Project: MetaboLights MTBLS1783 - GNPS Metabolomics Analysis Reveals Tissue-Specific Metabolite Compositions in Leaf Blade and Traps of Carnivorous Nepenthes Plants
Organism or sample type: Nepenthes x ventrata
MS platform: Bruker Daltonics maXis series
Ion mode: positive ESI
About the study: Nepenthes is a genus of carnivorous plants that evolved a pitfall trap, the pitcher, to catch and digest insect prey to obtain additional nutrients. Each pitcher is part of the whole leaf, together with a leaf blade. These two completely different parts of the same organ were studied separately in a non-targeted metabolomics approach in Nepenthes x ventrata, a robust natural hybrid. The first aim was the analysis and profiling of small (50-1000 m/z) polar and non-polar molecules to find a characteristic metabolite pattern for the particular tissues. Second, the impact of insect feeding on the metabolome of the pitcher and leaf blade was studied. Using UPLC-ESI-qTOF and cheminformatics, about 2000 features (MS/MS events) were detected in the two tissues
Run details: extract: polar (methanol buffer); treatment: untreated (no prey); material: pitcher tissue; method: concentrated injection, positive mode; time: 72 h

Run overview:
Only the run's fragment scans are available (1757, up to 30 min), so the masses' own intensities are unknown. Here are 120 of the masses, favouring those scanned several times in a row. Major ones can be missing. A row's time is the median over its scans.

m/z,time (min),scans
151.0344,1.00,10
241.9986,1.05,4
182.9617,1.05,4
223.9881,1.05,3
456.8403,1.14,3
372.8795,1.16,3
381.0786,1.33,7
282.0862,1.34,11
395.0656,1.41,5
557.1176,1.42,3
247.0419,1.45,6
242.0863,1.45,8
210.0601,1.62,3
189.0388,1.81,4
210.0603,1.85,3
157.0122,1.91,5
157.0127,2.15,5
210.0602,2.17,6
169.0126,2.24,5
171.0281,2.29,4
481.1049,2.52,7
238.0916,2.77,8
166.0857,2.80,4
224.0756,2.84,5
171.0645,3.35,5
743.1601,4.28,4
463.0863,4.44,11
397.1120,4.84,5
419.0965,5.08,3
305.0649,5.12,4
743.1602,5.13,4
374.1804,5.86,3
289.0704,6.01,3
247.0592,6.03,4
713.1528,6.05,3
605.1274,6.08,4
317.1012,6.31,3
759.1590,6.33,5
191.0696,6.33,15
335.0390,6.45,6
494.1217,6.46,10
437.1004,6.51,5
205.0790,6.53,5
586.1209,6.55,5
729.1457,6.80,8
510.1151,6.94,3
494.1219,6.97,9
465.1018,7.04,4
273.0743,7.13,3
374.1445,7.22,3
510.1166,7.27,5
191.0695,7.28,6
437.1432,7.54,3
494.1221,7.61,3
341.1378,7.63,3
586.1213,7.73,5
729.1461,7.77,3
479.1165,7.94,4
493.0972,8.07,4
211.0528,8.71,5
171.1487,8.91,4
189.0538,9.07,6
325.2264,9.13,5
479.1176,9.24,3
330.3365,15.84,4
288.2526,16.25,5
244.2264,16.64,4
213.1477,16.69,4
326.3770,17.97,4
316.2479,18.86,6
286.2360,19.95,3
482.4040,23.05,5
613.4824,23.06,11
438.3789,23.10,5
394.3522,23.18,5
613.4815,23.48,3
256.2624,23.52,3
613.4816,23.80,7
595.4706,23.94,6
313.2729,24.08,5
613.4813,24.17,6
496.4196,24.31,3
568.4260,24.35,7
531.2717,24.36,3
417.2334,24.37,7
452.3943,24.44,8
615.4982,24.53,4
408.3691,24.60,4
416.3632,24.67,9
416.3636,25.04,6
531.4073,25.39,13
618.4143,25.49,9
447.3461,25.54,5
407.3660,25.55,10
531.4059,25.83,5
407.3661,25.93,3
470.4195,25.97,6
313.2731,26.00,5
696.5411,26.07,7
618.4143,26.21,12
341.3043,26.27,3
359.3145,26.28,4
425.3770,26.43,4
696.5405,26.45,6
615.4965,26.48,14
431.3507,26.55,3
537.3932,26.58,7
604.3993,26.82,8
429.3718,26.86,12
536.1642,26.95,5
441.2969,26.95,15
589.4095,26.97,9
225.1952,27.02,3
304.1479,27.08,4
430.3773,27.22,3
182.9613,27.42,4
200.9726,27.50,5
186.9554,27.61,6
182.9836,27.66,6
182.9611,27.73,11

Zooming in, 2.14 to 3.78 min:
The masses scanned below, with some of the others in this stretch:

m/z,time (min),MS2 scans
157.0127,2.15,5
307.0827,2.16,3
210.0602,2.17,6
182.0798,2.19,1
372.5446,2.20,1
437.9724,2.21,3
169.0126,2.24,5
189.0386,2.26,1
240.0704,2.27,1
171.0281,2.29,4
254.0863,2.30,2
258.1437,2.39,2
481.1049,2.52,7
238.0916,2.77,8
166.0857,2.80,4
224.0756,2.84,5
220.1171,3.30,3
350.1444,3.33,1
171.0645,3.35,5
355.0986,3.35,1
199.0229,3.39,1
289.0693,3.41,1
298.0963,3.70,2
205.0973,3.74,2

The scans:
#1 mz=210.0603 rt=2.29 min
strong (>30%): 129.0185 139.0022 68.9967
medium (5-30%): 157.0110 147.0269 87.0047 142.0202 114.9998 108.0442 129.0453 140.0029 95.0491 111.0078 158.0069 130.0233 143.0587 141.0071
Tentatively Citric acid, O=C(O)CC(O)(CC(=O)O)C(=O)O (C6H8O7, [M+NH4]+). This spectrum alone may not be enough to confirm it.
Possible structures for C6H8O7 [M+NH4]+ (probability):
  0.57 Citric acid, O=C(O)CC(O)(CC(=O)O)C(=O)O
  0.43 none of these
Fragment ions:
  m/z 68.9967 C3HO2+
  m/z 111.0078 C5H3O3+
  m/z 129.0185 C5H5O4+

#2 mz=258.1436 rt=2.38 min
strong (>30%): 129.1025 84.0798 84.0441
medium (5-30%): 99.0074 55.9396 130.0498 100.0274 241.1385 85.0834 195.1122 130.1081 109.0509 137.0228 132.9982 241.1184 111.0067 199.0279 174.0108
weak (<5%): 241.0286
Best ion formula, uncertain: C11H20N3O4+. Class: Carboxylic acids and derivatives.
Fragment ions:
  m/z 84.0441 C4H6NO+
  m/z 99.0074 C4H3O3+
  m/z 129.1025 C6H13N2O+
  m/z 130.0498 C5H8NO3+
  m/z 137.0228 C7H5O3+
  m/z 195.1122 C10H15N2O2+
  m/z 241.1184 C11H17N2O4+

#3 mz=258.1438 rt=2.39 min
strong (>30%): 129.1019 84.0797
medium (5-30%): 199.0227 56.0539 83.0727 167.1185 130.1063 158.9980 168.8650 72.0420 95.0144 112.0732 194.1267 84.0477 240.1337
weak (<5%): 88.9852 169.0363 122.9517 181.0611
C11H20N3O4+; most likely C11H19N3O4 as [M+H]+. No structure assigned. Class: Carboxylic acids and derivatives.
Possible structures (probability):
  0.06 lysylglutamic acid, NCCCCC(N)C(=O)NC(CCC(=O)O)C(=O)O as [M+H-H2O]+
  0.06 C=C(NC(C)=O)C(=O)NC(CCCCN)C(=O)O as [M+H]+ (in silico)
  0.05 gamma-Glutamyllysine, NCCCCC(NC(=O)CCC(N)C(=O)O)C(=O)O as [M+H-H2O]+
  0.03 PyroGlu-Lys, NCCCCC(NC(=O)C1CCC(=O)N1)C(=O)O as [M+H]+
  0.80 none of these
Fragment ions:
  m/z 129.1019 C6H13N2O+
  m/z 167.1185 C9H15N2O+
  m/z 181.0611 C8H9N2O3+
  m/z 240.1337 C11H18N3O3+

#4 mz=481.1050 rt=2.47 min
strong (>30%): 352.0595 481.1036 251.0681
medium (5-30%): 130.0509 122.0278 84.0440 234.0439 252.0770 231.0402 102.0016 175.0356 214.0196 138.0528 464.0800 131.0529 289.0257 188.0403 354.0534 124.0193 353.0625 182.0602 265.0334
Precursor loses NH3 to 464.0800. Small ions: 84.0440 C4H6NO+. No formula scored well. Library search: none.

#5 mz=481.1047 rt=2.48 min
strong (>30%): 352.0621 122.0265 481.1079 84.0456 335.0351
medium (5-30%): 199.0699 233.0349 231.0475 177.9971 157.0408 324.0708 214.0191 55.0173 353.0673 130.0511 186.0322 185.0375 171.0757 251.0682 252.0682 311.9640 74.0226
Small ions: 171.0757 C7H11N2O3+, 55.0173 C3H3O+. No formula scored well. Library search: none.

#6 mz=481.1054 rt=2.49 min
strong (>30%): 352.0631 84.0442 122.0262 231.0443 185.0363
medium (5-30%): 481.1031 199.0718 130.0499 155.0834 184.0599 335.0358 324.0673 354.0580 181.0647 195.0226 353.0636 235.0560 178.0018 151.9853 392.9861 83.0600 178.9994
Precursor loses C5H7NO3 to 352.0631. Small ions: 130.0499 C5H8NO3+, 84.0442 C4H6NO+, 83.0600 C4H7N2+. No formula scored well. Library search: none.

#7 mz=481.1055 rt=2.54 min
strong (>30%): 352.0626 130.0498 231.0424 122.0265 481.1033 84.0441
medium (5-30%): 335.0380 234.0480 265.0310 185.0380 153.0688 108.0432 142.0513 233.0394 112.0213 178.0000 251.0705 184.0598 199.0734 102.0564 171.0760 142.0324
Small ions: 171.0760 C7H11N2O3+, 130.0498 C5H8NO3+, 84.0441 C4H6NO+. No formula scored well. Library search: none.

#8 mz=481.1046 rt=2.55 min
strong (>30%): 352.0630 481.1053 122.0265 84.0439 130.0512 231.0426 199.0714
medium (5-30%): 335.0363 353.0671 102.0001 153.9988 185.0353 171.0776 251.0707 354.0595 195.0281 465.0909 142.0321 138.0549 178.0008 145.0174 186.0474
Precursor loses C5H7NO3 to 352.0630. Small ions: 138.0549 C7H8NO2+, 84.0439 C4H6NO+. No formula scored well. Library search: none.

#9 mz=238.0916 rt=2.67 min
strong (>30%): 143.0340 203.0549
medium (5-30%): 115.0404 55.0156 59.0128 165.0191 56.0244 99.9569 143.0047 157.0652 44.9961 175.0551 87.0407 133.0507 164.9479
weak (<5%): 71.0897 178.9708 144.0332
C8H16NO7+; most likely C8H12O7 as [M+NH4]+. No structure assigned. A better scan would help confirm this.
Fragment ions:
  m/z 59.0128 C2H3O2+
  m/z 143.0340 C6H7O4+
  m/z 203.0549 C8H11O6+

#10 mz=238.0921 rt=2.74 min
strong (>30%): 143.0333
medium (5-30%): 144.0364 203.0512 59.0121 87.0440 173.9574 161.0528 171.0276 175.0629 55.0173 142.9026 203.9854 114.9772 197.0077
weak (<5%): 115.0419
C8H16NO7+; most likely C8H12O7 as [M+NH4]+. No structure assigned. A better scan would help confirm this.
Fragment ions:
  m/z 55.0173 C3H3O+
  m/z 59.0121 C2H3O2+
  m/z 87.0440 C4H7O2+
  m/z 143.0333 C6H7O4+

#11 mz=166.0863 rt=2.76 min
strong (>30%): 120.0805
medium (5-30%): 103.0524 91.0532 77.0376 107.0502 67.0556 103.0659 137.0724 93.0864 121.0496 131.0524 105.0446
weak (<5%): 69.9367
Likely Phenylalanine, NC(Cc1ccccc1)C(=O)O (C9H11NO2, [M+H]+). A better scan would help confirm this.
Possible structures for C9H11NO2 [M+H]+ (probability):
  0.74 Phenylalanine, NC(Cc1ccccc1)C(=O)O
  0.06 2-amino-2-cyclohepta-2,4,6-trien-1-ylacetic acid, NC(C(=O)O)C1C=CC=CC=C1
  0.20 none of these
Fragment ions:
  m/z 77.0376 C6H5+ phenyl
  m/z 120.0805 C8H10N+ phenylalanine immonium

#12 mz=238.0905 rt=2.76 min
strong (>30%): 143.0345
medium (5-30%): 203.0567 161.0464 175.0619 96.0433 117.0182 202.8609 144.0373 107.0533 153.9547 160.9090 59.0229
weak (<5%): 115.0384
C8H16NO7+; most likely C8H12O7 as [M+NH4]+. No structure assigned. A better scan would help confirm this.
Fragment ions:
  m/z 115.0384 C5H7O3+
  m/z 117.0182 C4H5O4+
  m/z 143.0345 C6H7O4+

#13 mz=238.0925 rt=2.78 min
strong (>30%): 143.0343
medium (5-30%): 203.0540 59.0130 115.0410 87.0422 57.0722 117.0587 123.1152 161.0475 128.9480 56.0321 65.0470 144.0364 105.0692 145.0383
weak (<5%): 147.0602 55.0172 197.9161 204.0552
C8H16NO7+; most likely C8H12O7 as [M+NH4]+. No structure assigned. A better scan would help confirm this.
Fragment ions:
  m/z 55.0172 C3H3O+
  m/z 59.0130 C2H3O2+
  m/z 143.0343 C6H7O4+

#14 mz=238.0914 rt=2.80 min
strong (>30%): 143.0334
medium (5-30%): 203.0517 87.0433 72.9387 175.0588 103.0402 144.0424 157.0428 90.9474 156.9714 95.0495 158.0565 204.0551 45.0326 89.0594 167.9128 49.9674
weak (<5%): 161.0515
Best ion formula, uncertain: C8H16NO7+.
Fragment ions:
  m/z 45.0326 C2H5O+
  m/z 87.0433 C4H7O2+
  m/z 89.0594 C4H9O2+
  m/z 95.0495 C6H7O+
  m/z 143.0334 C6H7O4+

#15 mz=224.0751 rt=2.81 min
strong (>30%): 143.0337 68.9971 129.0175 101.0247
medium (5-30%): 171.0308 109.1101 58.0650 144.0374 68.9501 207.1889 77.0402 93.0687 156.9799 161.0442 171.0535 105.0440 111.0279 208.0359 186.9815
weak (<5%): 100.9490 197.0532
C7H14NO7+; most likely C7H10O7 as [M+NH4]+. No structure assigned. Class: Carboxylic acids and derivatives. A better scan would help confirm this.
Possible structures for C7H10O7 [M+NH4]+ (probability):
  0.11 3-Hydroxy-3-(methoxycarbonyl)pentanedioic acid, COC(=O)C(O)(CC(=O)O)CC(=O)O
  0.07 2-hydroxy-2-(2-methoxy-2-oxoethyl)butanedioic acid, COC(=O)CC(O)(CC(=O)O)C(=O)O
  0.82 none of these
Fragment ions:
  m/z 68.9971 C3HO2+
  m/z 111.0279 C2H7O5+
  m/z 129.0175 C5H5O4+
  m/z 143.0337 C6H7O4+
  m/z 161.0442 C6H9O5+

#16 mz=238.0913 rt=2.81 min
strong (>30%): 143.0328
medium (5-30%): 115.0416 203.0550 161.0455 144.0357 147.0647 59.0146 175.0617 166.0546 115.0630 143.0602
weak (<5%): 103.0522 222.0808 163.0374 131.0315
Ion formula C8H16NO7+; adduct and structure open. A better scan would help confirm this.

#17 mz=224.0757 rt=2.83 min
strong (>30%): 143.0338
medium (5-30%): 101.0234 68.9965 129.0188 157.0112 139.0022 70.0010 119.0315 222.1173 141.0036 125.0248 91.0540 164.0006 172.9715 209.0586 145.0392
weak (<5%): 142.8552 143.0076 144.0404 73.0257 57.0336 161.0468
C7H14NO7+; most likely C7H10O7 as [M+NH4]+. No structure assigned. Class: Carboxylic acids and derivatives. A better scan would help confirm this.
Possible structures for C7H10O7 [M+NH4]+ (probability):
  0.24 3-Hydroxy-3-(methoxycarbonyl)pentanedioic acid, COC(=O)C(O)(CC(=O)O)CC(=O)O
  0.07 2-hydroxy-2-(2-methoxy-2-oxoethyl)butanedioic acid, COC(=O)CC(O)(CC(=O)O)C(=O)O
  0.69 none of these
Fragment ions:
  m/z 57.0336 C3H5O+
  m/z 68.9965 C3HO2+
  m/z 101.0234 C4H5O3+
  m/z 129.0188 C5H5O4+
  m/z 143.0338 C6H7O4+

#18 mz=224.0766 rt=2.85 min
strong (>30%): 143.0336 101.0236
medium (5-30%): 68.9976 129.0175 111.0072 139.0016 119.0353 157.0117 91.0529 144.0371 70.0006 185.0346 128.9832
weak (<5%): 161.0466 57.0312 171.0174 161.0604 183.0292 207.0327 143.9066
C7H14NO7+; most likely C7H10O7 as [M+NH4]+. No structure assigned. Class: Carboxylic acids and derivatives. A better scan would help confirm this.
Possible structures for C7H10O7 [M+NH4]+ (probability):
  0.22 3-Hydroxy-3-(methoxycarbonyl)pentanedioic acid, COC(=O)C(O)(CC(=O)O)CC(=O)O
  0.06 2-hydroxy-2-(2-methoxy-2-oxoethyl)butanedioic acid, COC(=O)CC(O)(CC(=O)O)C(=O)O
  0.72 none of these
Fragment ions:
  m/z 68.9976 C3HO2+
  m/z 101.0236 C4H5O3+
  m/z 111.0072 C5H3O3+
  m/z 129.0175 C5H5O4+
  m/z 143.0336 C6H7O4+

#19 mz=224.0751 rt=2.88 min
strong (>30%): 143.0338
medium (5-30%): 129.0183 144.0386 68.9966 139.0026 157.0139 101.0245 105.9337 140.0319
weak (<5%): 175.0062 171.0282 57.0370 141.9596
C7H14NO7+; most likely C7H10O7 as [M+NH4]+. No structure assigned. Class: Carboxylic acids and derivatives.
Possible structures for C7H10O7 [M+NH4]+ (probability):
  0.11 3-Hydroxy-3-(methoxycarbonyl)pentanedioic acid, COC(=O)C(O)(CC(=O)O)CC(=O)O
  0.08 2-hydroxy-2-(2-methoxy-2-oxoethyl)butanedioic acid, COC(=O)CC(O)(CC(=O)O)C(=O)O
  0.81 none of these
Fragment ions:
  m/z 68.9966 C3HO2+
  m/z 129.0183 C5H5O4+
  m/z 143.0338 C6H7O4+
  m/z 157.0139 C6H5O5+
  m/z 171.0282 C7H7O5+

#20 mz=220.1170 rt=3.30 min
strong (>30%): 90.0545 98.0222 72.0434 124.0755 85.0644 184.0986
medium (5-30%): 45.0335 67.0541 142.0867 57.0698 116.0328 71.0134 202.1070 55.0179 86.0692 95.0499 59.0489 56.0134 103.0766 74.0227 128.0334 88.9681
Likely pantothenic acid, CC(C)(CO)C(O)C(=O)NCCC(=O)O (C9H17NO5, [M+H]+).
Possible structures for C9H17NO5 [M+H]+ (probability):
  0.82 pantothenic acid, CC(C)(CO)C(O)C(=O)NCCC(=O)O
  0.18 none of these
Fragment ions:
  m/z 45.0335 C2H5O+
  m/z 55.0179 C3H3O+
  m/z 56.0134 C2H2NO+
  m/z 57.0698 C4H9+
  m/z 59.0489 C3H7O+
  m/z 67.0541 C5H7+
  m/z 71.0134 C3H3O2+
  m/z 74.0227 C2H4NO2+
  m/z 85.0644 C5H9O+
  m/z 90.0545 C3H8NO2+
  m/z 95.0499 C6H7O+
  m/z 124.0755 C7H10NO+
  m/z 142.0867 C7H12NO2+
  m/z 202.1070 C9H16NO4+

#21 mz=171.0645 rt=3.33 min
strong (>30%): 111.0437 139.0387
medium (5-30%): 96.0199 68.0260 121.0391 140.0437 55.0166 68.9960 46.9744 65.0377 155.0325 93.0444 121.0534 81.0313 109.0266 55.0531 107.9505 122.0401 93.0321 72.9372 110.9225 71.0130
C8H11O4+; most likely C8H10O4 as [M+H]+. No structure assigned. A better scan would help confirm this.
Fragment ions:
  m/z 65.0377 C5H5+
  m/z 71.0130 C3H3O2+
  m/z 96.0199 C5H4O2+•
  m/z 111.0437 C6H7O2+
  m/z 139.0387 C7H7O3+

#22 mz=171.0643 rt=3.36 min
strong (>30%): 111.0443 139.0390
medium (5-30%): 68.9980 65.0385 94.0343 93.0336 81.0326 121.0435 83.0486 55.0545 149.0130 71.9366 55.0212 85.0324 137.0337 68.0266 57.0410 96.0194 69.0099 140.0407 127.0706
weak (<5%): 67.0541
C8H11O4+; most likely C8H10O4 as [M+H]+. No structure assigned. A better scan would help confirm this.
Fragment ions:
  m/z 55.0545 C4H7+
  m/z 65.0385 C5H5+
  m/z 67.0541 C5H7+
  m/z 68.9980 C3HO2+
  m/z 81.0326 C5H5O+
  m/z 83.0486 C5H7O+
  m/z 93.0336 C6H5O+
  m/z 111.0443 C6H7O2+
  m/z 139.0390 C7H7O3+

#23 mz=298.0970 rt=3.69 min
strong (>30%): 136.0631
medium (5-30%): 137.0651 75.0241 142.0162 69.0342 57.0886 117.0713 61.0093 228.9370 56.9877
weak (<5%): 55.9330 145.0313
Tentatively 5'-methylthioadenosine, CSCC1OC(n2cnc3c(N)ncnc32)C(O)C1O (C11H15N5O3S, [M+H]+). A better scan would help confirm this.
Possible structures for C11H15N5O3S [M+H]+ (probability):
  0.67 5'-methylthioadenosine, CSCC1OC(n2cnc3c(N)ncnc32)C(O)C1O
  0.33 none of these
Fragment ions:
  m/z 69.0342 C4H5O+
  m/z 136.0631 C7H8N2O+•
  m/z 145.0313 C6H9O2S+

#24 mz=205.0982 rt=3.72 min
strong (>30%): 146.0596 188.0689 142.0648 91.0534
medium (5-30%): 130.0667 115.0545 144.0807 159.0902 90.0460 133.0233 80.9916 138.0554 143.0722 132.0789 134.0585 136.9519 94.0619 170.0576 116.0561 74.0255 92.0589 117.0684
Precursor loses C2H5NO2 to 130.0667. Small ions: 144.0807 C10H10N+, 142.0648 C10H8N+, 138.0554 C7H8NO2+, 115.0545 C9H7+. No formula scored well. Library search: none.

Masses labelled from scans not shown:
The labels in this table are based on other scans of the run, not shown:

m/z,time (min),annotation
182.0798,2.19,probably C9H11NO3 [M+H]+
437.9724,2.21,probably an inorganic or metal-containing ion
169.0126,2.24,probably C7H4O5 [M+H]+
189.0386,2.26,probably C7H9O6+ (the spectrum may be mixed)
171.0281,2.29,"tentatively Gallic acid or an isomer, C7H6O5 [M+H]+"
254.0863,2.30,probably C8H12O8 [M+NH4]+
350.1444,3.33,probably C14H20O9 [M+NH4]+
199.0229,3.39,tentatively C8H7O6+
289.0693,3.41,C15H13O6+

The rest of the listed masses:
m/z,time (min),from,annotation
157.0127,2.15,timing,probably [M+H-2H2O]+ of the molecule that gives 210.0602 (tentatively Citric acid)
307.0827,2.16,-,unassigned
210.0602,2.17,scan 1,"tentatively Citric acid, C6H8O7 [M+NH4]+"
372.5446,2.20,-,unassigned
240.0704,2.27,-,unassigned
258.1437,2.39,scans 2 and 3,probably C11H19N3O4 [M+H]+
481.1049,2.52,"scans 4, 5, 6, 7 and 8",unassigned
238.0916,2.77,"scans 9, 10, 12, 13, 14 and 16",probably C8H12O7 [M+NH4]+
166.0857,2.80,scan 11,"likely Phenylalanine, C9H11NO2 [M+H]+"
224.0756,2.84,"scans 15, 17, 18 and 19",probably C7H10O7 [M+NH4]+
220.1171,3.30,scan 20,"likely pantothenic acid, C9H17NO5 [M+H]+"
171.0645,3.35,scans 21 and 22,probably C8H10O4 [M+H]+
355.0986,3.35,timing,probably [M+Na]+ of the molecule that gives 350.1444 (C14H20O9)
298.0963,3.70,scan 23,"tentatively 5'-methylthioadenosine, C11H15N5O3S [M+H]+"
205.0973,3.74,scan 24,unassigned

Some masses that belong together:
- At 2.17 min, 2 masses probably come from one molecule, tentatively Citric acid (C6H8O7): 210.0602 [M+NH4]+ and 157.0127 [M+H-2H2O]+.
- At 3.33 min, 2 masses probably come from one molecule, C14H20O9: 350.1444 [M+NH4]+ and 355.0986 [M+Na]+.